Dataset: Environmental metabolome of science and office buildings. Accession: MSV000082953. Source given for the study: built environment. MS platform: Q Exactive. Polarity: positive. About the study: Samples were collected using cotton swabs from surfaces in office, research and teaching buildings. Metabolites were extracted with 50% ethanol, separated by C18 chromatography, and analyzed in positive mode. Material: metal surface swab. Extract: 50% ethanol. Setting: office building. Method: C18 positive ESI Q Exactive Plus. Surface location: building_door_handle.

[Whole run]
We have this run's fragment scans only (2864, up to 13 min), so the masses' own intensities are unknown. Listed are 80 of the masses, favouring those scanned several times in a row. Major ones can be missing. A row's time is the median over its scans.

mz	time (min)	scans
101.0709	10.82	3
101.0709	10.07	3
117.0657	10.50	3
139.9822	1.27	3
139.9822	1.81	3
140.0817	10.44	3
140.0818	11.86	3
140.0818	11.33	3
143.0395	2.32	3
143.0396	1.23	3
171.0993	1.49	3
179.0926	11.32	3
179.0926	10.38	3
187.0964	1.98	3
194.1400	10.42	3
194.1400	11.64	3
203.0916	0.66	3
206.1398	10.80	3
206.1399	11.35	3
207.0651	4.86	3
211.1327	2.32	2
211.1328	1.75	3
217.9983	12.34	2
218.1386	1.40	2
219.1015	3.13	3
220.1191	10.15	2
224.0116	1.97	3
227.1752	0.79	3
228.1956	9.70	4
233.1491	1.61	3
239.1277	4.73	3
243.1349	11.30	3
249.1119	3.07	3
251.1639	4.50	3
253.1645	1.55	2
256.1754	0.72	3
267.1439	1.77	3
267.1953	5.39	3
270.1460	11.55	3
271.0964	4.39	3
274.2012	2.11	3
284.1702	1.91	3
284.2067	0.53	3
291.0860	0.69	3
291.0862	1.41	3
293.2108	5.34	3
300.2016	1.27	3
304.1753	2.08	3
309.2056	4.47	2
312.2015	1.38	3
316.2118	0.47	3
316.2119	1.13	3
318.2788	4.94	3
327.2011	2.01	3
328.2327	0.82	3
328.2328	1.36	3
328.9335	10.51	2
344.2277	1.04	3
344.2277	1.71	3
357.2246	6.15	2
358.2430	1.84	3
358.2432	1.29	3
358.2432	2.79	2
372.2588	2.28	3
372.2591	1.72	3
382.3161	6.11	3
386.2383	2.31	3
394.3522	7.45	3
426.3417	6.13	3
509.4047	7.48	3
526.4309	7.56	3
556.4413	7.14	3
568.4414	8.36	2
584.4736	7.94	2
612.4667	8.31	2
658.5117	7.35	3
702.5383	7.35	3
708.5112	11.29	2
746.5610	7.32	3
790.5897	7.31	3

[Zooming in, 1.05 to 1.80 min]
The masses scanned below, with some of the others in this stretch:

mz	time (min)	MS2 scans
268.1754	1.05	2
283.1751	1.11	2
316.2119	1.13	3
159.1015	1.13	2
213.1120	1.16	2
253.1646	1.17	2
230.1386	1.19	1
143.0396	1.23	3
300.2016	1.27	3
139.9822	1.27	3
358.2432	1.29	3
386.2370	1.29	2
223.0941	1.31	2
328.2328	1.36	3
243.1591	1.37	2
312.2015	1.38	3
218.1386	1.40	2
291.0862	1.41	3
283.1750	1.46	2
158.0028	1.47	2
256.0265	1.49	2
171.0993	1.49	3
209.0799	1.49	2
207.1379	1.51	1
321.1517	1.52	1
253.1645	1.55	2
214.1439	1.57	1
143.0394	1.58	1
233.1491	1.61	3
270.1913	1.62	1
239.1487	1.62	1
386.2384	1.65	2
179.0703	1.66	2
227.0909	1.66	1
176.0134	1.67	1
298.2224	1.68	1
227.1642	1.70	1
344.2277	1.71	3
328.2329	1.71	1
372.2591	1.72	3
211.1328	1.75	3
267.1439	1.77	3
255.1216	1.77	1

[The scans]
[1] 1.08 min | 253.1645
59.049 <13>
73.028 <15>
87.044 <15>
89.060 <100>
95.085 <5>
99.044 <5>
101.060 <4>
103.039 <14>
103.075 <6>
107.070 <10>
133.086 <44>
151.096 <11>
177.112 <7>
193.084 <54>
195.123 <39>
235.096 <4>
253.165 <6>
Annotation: Ion C11H25O6+, likely [M+H]+ of C11H24O6; structure open. (p = 0.92).
Peak formulas, by exact mass: 253.165 precursor; 195.123 C8H19O5+ (loss of C3H6O); 177.112 C8H17O4+ (loss of C3H8O2); 151.096 C6H15O4+; 133.086 C6H13O3+; 107.070 C4H11O3+; 103.075 C5H11O2+; 103.039 C4H7O3+; 101.060 C5H9O2+; 99.044 C5H7O2+; 95.085 C7H11+; 89.060 C4H9O2+; 87.044 C4H7O2+; 73.028 C3H5O2+; 59.049 C3H7O+
Structure candidates for C11H24O6 [M+H]+, most likely first: 0.11 CC(CO)OCCOCCOCCOCCO (in silico); 0.89 not listed

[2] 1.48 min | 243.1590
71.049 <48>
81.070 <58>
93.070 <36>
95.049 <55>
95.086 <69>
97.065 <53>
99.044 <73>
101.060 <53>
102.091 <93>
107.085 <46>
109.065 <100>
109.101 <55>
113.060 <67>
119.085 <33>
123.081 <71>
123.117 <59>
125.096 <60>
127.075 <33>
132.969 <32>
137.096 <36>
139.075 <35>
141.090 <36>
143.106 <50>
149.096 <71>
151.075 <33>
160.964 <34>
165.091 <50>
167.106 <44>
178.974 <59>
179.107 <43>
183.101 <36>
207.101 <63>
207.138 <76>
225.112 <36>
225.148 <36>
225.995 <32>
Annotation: Ion C13H23O4+, likely [M+H]+ of C13H22O4; structure open. (p = 0.76).
Peak formulas, by exact mass: 225.148 C13H21O3+ (loss of H2O); 207.138 C13H19O2+ (loss of 2 H2O); 183.101 C10H15O3+ (loss of C3H8O); 179.107 C11H15O2+; 167.106 C10H15O2+ (loss of C3H8O2); 165.091 C10H13O2+; 149.096 C10H13O+; 143.106 C8H15O2+; 141.090 C8H13O2+; 139.075 C8H11O2+; 137.096 C9H13O+; 127.075 C7H11O2+; 125.096 C8H13O+; 123.117 C9H15+; 123.081 C8H11O+; 119.085 C9H11+; 113.060 C6H9O2+; 109.101 C8H13+; 109.065 C7H9O+; 107.085 C8H11+; 101.060 C5H9O2+; 99.044 C5H7O2+; 97.065 C6H9O+; 95.086 C7H11+; 95.049 C6H7O+; 93.070 C7H9+; 81.070 C6H9+; 71.049 C4H7O+

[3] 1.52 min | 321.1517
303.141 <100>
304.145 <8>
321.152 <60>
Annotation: Best ion formula, uncertain: C12H26NaO8+. Another ion of the same compound would help confirm this. (p = 0.78).
Peak formulas, by exact mass: 321.152 precursor; 303.141 C12H24NaO7+ (loss of H2O)

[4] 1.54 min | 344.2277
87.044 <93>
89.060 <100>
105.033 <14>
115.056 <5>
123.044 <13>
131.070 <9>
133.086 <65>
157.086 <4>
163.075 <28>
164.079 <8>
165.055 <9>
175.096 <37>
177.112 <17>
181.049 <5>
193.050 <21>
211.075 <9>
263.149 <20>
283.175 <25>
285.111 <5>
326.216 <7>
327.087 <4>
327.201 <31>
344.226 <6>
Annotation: Tentatively heptaethylene glycol, OCCOCCOCCOCCOCCOCCOCCO (C14H30O8, [M+NH4]+). (p = 0.64).
Peak formulas, by exact mass: 344.226 precursor; 327.201 C14H31O8+ (loss of NH3); 326.216 C14H32NO7+ (loss of H2O); 283.175 C12H27O7+ (loss of C2H7NO); 263.149 C12H23O6+; 177.112 C8H17O4+; 175.096 C8H15O4+; 165.055 C9H9O3+; 163.075 C10H11O2+; 157.086 C8H13O3+; 133.086 C6H13O3+; 131.070 C6H11O3+; 123.044 C7H7O2+; 105.033 C7H5O+; 89.060 C4H9O2+; 87.044 C4H7O2+
Structure candidates for C14H30O8 [M+NH4]+, most likely first: 0.64 heptaethylene glycol, OCCOCCOCCOCCOCCOCCOCCO; 0.36 not listed

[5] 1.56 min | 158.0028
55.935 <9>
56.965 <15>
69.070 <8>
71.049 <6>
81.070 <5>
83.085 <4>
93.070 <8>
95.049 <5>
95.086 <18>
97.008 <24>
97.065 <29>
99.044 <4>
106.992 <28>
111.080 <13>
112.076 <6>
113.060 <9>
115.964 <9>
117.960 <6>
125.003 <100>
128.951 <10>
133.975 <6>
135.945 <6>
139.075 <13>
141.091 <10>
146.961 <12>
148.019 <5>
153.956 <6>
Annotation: Unknown.

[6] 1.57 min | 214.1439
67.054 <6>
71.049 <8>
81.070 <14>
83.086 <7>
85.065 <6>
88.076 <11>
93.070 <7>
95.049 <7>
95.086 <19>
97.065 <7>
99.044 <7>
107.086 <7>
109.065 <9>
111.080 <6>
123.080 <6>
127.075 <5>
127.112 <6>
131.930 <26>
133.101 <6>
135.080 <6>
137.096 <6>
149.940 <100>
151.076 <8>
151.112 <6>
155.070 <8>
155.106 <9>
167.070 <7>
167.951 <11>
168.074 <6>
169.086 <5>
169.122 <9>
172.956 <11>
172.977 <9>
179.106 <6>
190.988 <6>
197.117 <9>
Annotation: Ion C11H20NO3+, likely [M+NH4]+ of C11H16O3; structure open. Some main peaks are unassigned, so the spectrum may be mixed.

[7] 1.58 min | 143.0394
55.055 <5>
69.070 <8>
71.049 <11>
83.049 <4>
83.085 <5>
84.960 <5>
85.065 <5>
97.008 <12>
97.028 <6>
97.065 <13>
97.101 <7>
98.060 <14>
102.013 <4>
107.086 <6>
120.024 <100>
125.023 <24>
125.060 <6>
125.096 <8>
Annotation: Low-mass fragments fit 98.060 C5H8NO+, 97.065 C6H9O+, 71.049 C4H7O+, 69.070 C5H9+.

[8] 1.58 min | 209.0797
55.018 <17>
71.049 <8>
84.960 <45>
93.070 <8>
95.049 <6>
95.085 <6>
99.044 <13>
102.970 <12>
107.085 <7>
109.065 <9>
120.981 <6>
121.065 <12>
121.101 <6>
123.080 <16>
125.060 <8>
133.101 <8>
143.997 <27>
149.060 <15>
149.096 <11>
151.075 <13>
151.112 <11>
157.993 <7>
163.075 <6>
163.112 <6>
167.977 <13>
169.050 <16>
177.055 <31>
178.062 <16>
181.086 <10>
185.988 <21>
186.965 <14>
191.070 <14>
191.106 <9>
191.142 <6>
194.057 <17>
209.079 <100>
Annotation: Precursor loses H2O to 191.070, CH4O to 177.055, C2H4O2 to 149.060, C3H2O3 to 123.080. Low-mass fragments fit 169.050 C8H9O4+, 151.075 C9H11O2+, 149.096 C10H13O+, 133.101 C10H13+, 125.060 C7H9O2+, 123.080 C8H11O+, 121.101 C9H13+, 121.065 C8H9O+, 109.065 C7H9O+, 107.085 C8H11+, 99.044 C5H7O2+, 95.085 C7H11+, 95.049 C6H7O+, 93.070 C7H9+, 71.049 C4H7O+, 55.018 C3H3O+.

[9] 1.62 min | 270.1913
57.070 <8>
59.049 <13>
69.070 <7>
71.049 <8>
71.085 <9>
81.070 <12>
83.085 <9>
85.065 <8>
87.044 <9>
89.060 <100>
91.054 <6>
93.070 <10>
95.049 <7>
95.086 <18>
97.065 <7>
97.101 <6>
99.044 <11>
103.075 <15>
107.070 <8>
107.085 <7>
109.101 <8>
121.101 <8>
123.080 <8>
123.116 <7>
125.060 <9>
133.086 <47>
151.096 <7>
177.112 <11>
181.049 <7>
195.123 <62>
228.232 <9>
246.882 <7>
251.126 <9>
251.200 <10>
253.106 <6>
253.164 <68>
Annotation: Best ion formula, uncertain: C11H28NO6+. This scan alone may not settle the call. (p = 0.74).
Peak formulas, by exact mass: 253.164 C11H25O6+ (loss of NH3); 195.123 C8H19O5+ (loss of C3H9NO); 177.112 C8H17O4+; 151.096 C6H15O4+; 133.086 C6H13O3+; 125.060 C7H9O2+; 123.116 C9H15+; 123.080 C8H11O+; 121.101 C9H13+; 109.101 C8H13+; 107.085 C8H11+; 107.070 C4H11O3+; 103.075 C5H11O2+; 99.044 C5H7O2+; 97.101 C7H13+; 97.065 C6H9O+; 95.086 C7H11+; 95.049 C6H7O+; 93.070 C7H9+; 91.054 C7H7+; 89.060 C4H9O2+; 87.044 C4H7O2+; 85.065 C5H9O+; 83.085 C6H11+; 81.070 C6H9+; 71.085 C5H11+; 71.049 C4H7O+; 69.070 C5H9+; 59.049 C3H7O+; 57.070 C4H9+
Structure candidates for C11H24O6 [M+NH4]+, most likely first: 0.06 CC(CO)OCCOCCOCCOCCO (in silico); 0.06 CC(O)COCCOCCOCCOCCO; 0.04 2,5,8,11,14-Pentaoxahexadecan-16-ol, COCCOCCOCCOCCOCCO; 0.84 not listed

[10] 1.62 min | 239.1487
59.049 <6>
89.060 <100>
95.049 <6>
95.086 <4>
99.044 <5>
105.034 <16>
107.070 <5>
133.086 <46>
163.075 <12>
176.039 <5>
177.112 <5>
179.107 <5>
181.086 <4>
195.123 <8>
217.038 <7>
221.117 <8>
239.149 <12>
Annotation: Tentatively pentaethylene glycol, OCCOCCOCCOCCOCCO or a related isomer (C10H22O6, [M+H]+). (p = 0.70).
Peak formulas, by exact mass: 239.149 precursor; 195.123 C8H19O5+ (loss of C2H4O); 177.112 C8H17O4+ (loss of C2H6O2); 133.086 C6H13O3+; 107.070 C4H11O3+; 105.034 C7H5O+; 99.044 C5H7O2+; 95.086 C7H11+; 95.049 C6H7O+; 89.060 C4H9O2+; 59.049 C3H7O+
Structure candidates for C10H22O6 [M+H]+, most likely first: 0.38 pentaethylene glycol, OCCOCCOCCOCCOCCO; 0.62 not listed

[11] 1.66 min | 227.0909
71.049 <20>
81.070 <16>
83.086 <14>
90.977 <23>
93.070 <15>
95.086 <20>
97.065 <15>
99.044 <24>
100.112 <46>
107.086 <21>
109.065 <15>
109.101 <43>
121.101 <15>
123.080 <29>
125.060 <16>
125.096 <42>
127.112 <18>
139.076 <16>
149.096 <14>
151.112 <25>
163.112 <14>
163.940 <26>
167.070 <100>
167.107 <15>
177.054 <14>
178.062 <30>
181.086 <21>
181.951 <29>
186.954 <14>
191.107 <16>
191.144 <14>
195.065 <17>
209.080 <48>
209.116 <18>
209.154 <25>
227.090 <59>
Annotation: Ion C11H15O5+, likely [M+H]+ of C11H14O5; structure open. (p = 0.76).
Peak formulas, by exact mass: 227.090 precursor; 209.080 C11H13O4+ (loss of H2O); 195.065 C10H11O4+ (loss of CH4O); 181.086 C10H13O3+ (loss of CH2O2); 178.062 C10H10O3+•; 177.054 C10H9O3+; 167.070 C9H11O3+ (loss of C2H4O2); 149.096 C10H13O+ (loss of CH2O4); 139.076 C8H11O2+ (loss of C3H4O3); 127.112 C8H15O+ (loss of C3O4); 125.096 C8H13O+; 125.060 C7H9O2+; 123.080 C8H11O+; 121.101 C9H13+; 109.101 C8H13+; 109.065 C7H9O+; 107.086 C8H11+; 99.044 C5H7O2+; 97.065 C6H9O+; 95.086 C7H11+; 93.070 C7H9+; 83.086 C6H11+; 81.070 C6H9+; 71.049 C4H7O+

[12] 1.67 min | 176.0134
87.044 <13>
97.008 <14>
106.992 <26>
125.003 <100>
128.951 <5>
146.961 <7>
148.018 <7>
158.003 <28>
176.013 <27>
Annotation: Precursor loses H2O to 158.003.

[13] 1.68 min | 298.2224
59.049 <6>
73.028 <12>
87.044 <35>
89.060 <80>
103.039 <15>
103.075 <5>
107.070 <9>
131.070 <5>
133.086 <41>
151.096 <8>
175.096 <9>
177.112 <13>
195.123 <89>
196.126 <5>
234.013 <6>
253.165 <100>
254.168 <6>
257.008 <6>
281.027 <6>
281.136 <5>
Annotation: Best ion formula, uncertain: C13H32NO6+. (p = 0.61).
Peak formulas, by exact mass: 253.165 C11H25O6+ (loss of C2H7N); 195.123 C8H19O5+; 151.096 C6H15O4+; 133.086 C6H13O3+; 131.070 C6H11O3+; 107.070 C4H11O3+; 103.075 C5H11O2+; 103.039 C4H7O3+; 89.060 C4H9O2+; 87.044 C4H7O2+; 73.028 C3H5O2+; 59.049 C3H7O+

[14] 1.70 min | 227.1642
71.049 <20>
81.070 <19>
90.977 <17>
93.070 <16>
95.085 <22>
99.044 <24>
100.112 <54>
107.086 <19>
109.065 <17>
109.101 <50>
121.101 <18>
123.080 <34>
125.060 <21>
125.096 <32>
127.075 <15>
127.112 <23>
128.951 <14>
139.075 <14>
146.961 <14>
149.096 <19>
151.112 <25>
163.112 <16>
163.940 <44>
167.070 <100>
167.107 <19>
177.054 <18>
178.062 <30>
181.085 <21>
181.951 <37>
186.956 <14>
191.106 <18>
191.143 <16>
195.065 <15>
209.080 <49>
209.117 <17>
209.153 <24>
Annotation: Ion C13H23O3+, likely [M+H]+ of C13H22O3; structure open. (p = 0.91).
Peak formulas, by exact mass: 209.153 C13H21O2+ (loss of H2O); 191.143 C13H19O+ (loss of 2 H2O); 167.107 C10H15O2+ (loss of C3H8O); 163.112 C11H15O+; 151.112 C10H15O+ (loss of C3H8O2); 149.096 C10H13O+; 139.075 C8H11O2+ (loss of C5H12O); 127.112 C8H15O+; 127.075 C7H11O2+; 125.096 C8H13O+; 125.060 C7H9O2+; 123.080 C8H11O+; 121.101 C9H13+; 109.101 C8H13+; 109.065 C7H9O+; 107.086 C8H11+; 99.044 C5H7O2+; 95.085 C7H11+; 93.070 C7H9+; 81.070 C6H9+; 71.049 C4H7O+

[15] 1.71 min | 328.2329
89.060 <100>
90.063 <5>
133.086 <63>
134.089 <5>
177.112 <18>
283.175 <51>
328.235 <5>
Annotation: Tentatively CCOCCOCCOCCOCCOCCOCCO (C14H30O7, [M+NH4]+). (p = 0.62).
Peak formulas, by exact mass: 328.235 precursor; 283.175 C12H27O7+ (loss of C2H7N); 177.112 C8H17O4+; 133.086 C6H13O3+; 89.060 C4H9O2+
Structure candidates for C14H30O7 [M+NH4]+, most likely first: 0.62 CCOCCOCCOCCOCCOCCOCCO; 0.38 not listed

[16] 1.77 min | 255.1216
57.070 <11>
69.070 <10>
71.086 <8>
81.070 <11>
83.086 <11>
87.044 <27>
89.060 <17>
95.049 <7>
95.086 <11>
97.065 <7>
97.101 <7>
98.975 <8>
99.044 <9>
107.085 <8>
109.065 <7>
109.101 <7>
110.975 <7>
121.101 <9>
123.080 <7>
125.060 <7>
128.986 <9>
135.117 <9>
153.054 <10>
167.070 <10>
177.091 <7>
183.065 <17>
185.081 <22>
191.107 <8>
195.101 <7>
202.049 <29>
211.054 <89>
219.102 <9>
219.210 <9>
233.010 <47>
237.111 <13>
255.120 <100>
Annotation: Precursor loses H2O to 237.111. Low-mass fragments fit 153.054 C8H9O3+, 135.117 C10H15+, 125.060 C7H9O2+, 123.080 C8H11O+, 121.101 C9H13+, 109.101 C8H13+, 109.065 C7H9O+, 107.085 C8H11+, 99.044 C5H7O2+, 97.101 C7H13+, 97.065 C6H9O+, 95.086 C7H11+, 95.049 C6H7O+, 89.060 C4H9O2+, 87.044 C4H7O2+, 83.086 C6H11+, 81.070 C6H9+, 71.086 C5H11+, 69.070 C5H9+, 57.070 C4H9+.

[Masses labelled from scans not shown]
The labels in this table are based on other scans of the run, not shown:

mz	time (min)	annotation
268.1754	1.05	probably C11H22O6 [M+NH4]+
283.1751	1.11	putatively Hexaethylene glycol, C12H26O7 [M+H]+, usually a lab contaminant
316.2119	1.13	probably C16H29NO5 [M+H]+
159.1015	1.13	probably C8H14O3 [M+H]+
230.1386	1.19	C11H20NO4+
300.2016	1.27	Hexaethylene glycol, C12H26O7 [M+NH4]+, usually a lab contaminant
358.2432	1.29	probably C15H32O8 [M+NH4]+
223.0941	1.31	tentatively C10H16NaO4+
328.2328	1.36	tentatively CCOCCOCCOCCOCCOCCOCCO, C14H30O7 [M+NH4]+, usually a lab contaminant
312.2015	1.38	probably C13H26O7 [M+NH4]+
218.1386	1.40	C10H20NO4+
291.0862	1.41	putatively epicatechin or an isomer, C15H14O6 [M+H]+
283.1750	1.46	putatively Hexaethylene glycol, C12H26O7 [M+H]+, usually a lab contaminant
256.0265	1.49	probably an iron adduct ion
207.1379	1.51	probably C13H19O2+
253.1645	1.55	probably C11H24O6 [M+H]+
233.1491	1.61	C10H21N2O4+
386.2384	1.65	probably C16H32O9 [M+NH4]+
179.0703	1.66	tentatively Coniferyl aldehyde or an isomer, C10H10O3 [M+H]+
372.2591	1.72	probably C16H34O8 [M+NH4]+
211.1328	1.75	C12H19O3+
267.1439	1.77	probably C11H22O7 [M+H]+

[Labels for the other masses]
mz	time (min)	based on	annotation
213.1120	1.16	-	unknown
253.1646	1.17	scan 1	probably C11H24O6 [M+H]+
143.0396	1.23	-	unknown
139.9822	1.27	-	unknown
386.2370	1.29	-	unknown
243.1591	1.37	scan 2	probably C13H22O4 [M+H]+
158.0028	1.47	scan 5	unknown
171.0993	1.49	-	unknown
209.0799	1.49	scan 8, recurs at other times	unknown (perhaps background, or a peak's tail)
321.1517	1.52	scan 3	tentatively C12H26NaO8+
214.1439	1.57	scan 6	probably C11H16O3 [M+NH4]+ (the spectrum may be mixed)
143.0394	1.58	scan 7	unknown
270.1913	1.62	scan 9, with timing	probably [M+NH4]+ of the molecule that gives 253.1645 (C11H24O6)
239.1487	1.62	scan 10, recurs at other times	tentatively pentaethylene glycol or an isomer, C10H22O6 [M+H]+, usually a lab contaminant (perhaps background, or a peak's tail)
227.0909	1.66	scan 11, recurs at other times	probably C11H14O5 [M+H]+ (perhaps background, or a peak's tail)
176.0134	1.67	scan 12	unknown
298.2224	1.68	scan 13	tentatively C13H32NO6+
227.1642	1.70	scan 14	probably C13H22O3 [M+H]+
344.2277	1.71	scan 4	tentatively heptaethylene glycol, C14H30O8 [M+NH4]+, usually a lab contaminant
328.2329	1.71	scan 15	tentatively CCOCCOCCOCCOCCOCCOCCO, C14H30O7 [M+NH4]+, usually a lab contaminant
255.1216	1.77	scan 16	unknown

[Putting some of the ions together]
- At 1.55 min, 2 masses probably come from one molecule, C11H24O6: 253.1645 [M+H]+ and 270.1913 [M+NH4]+.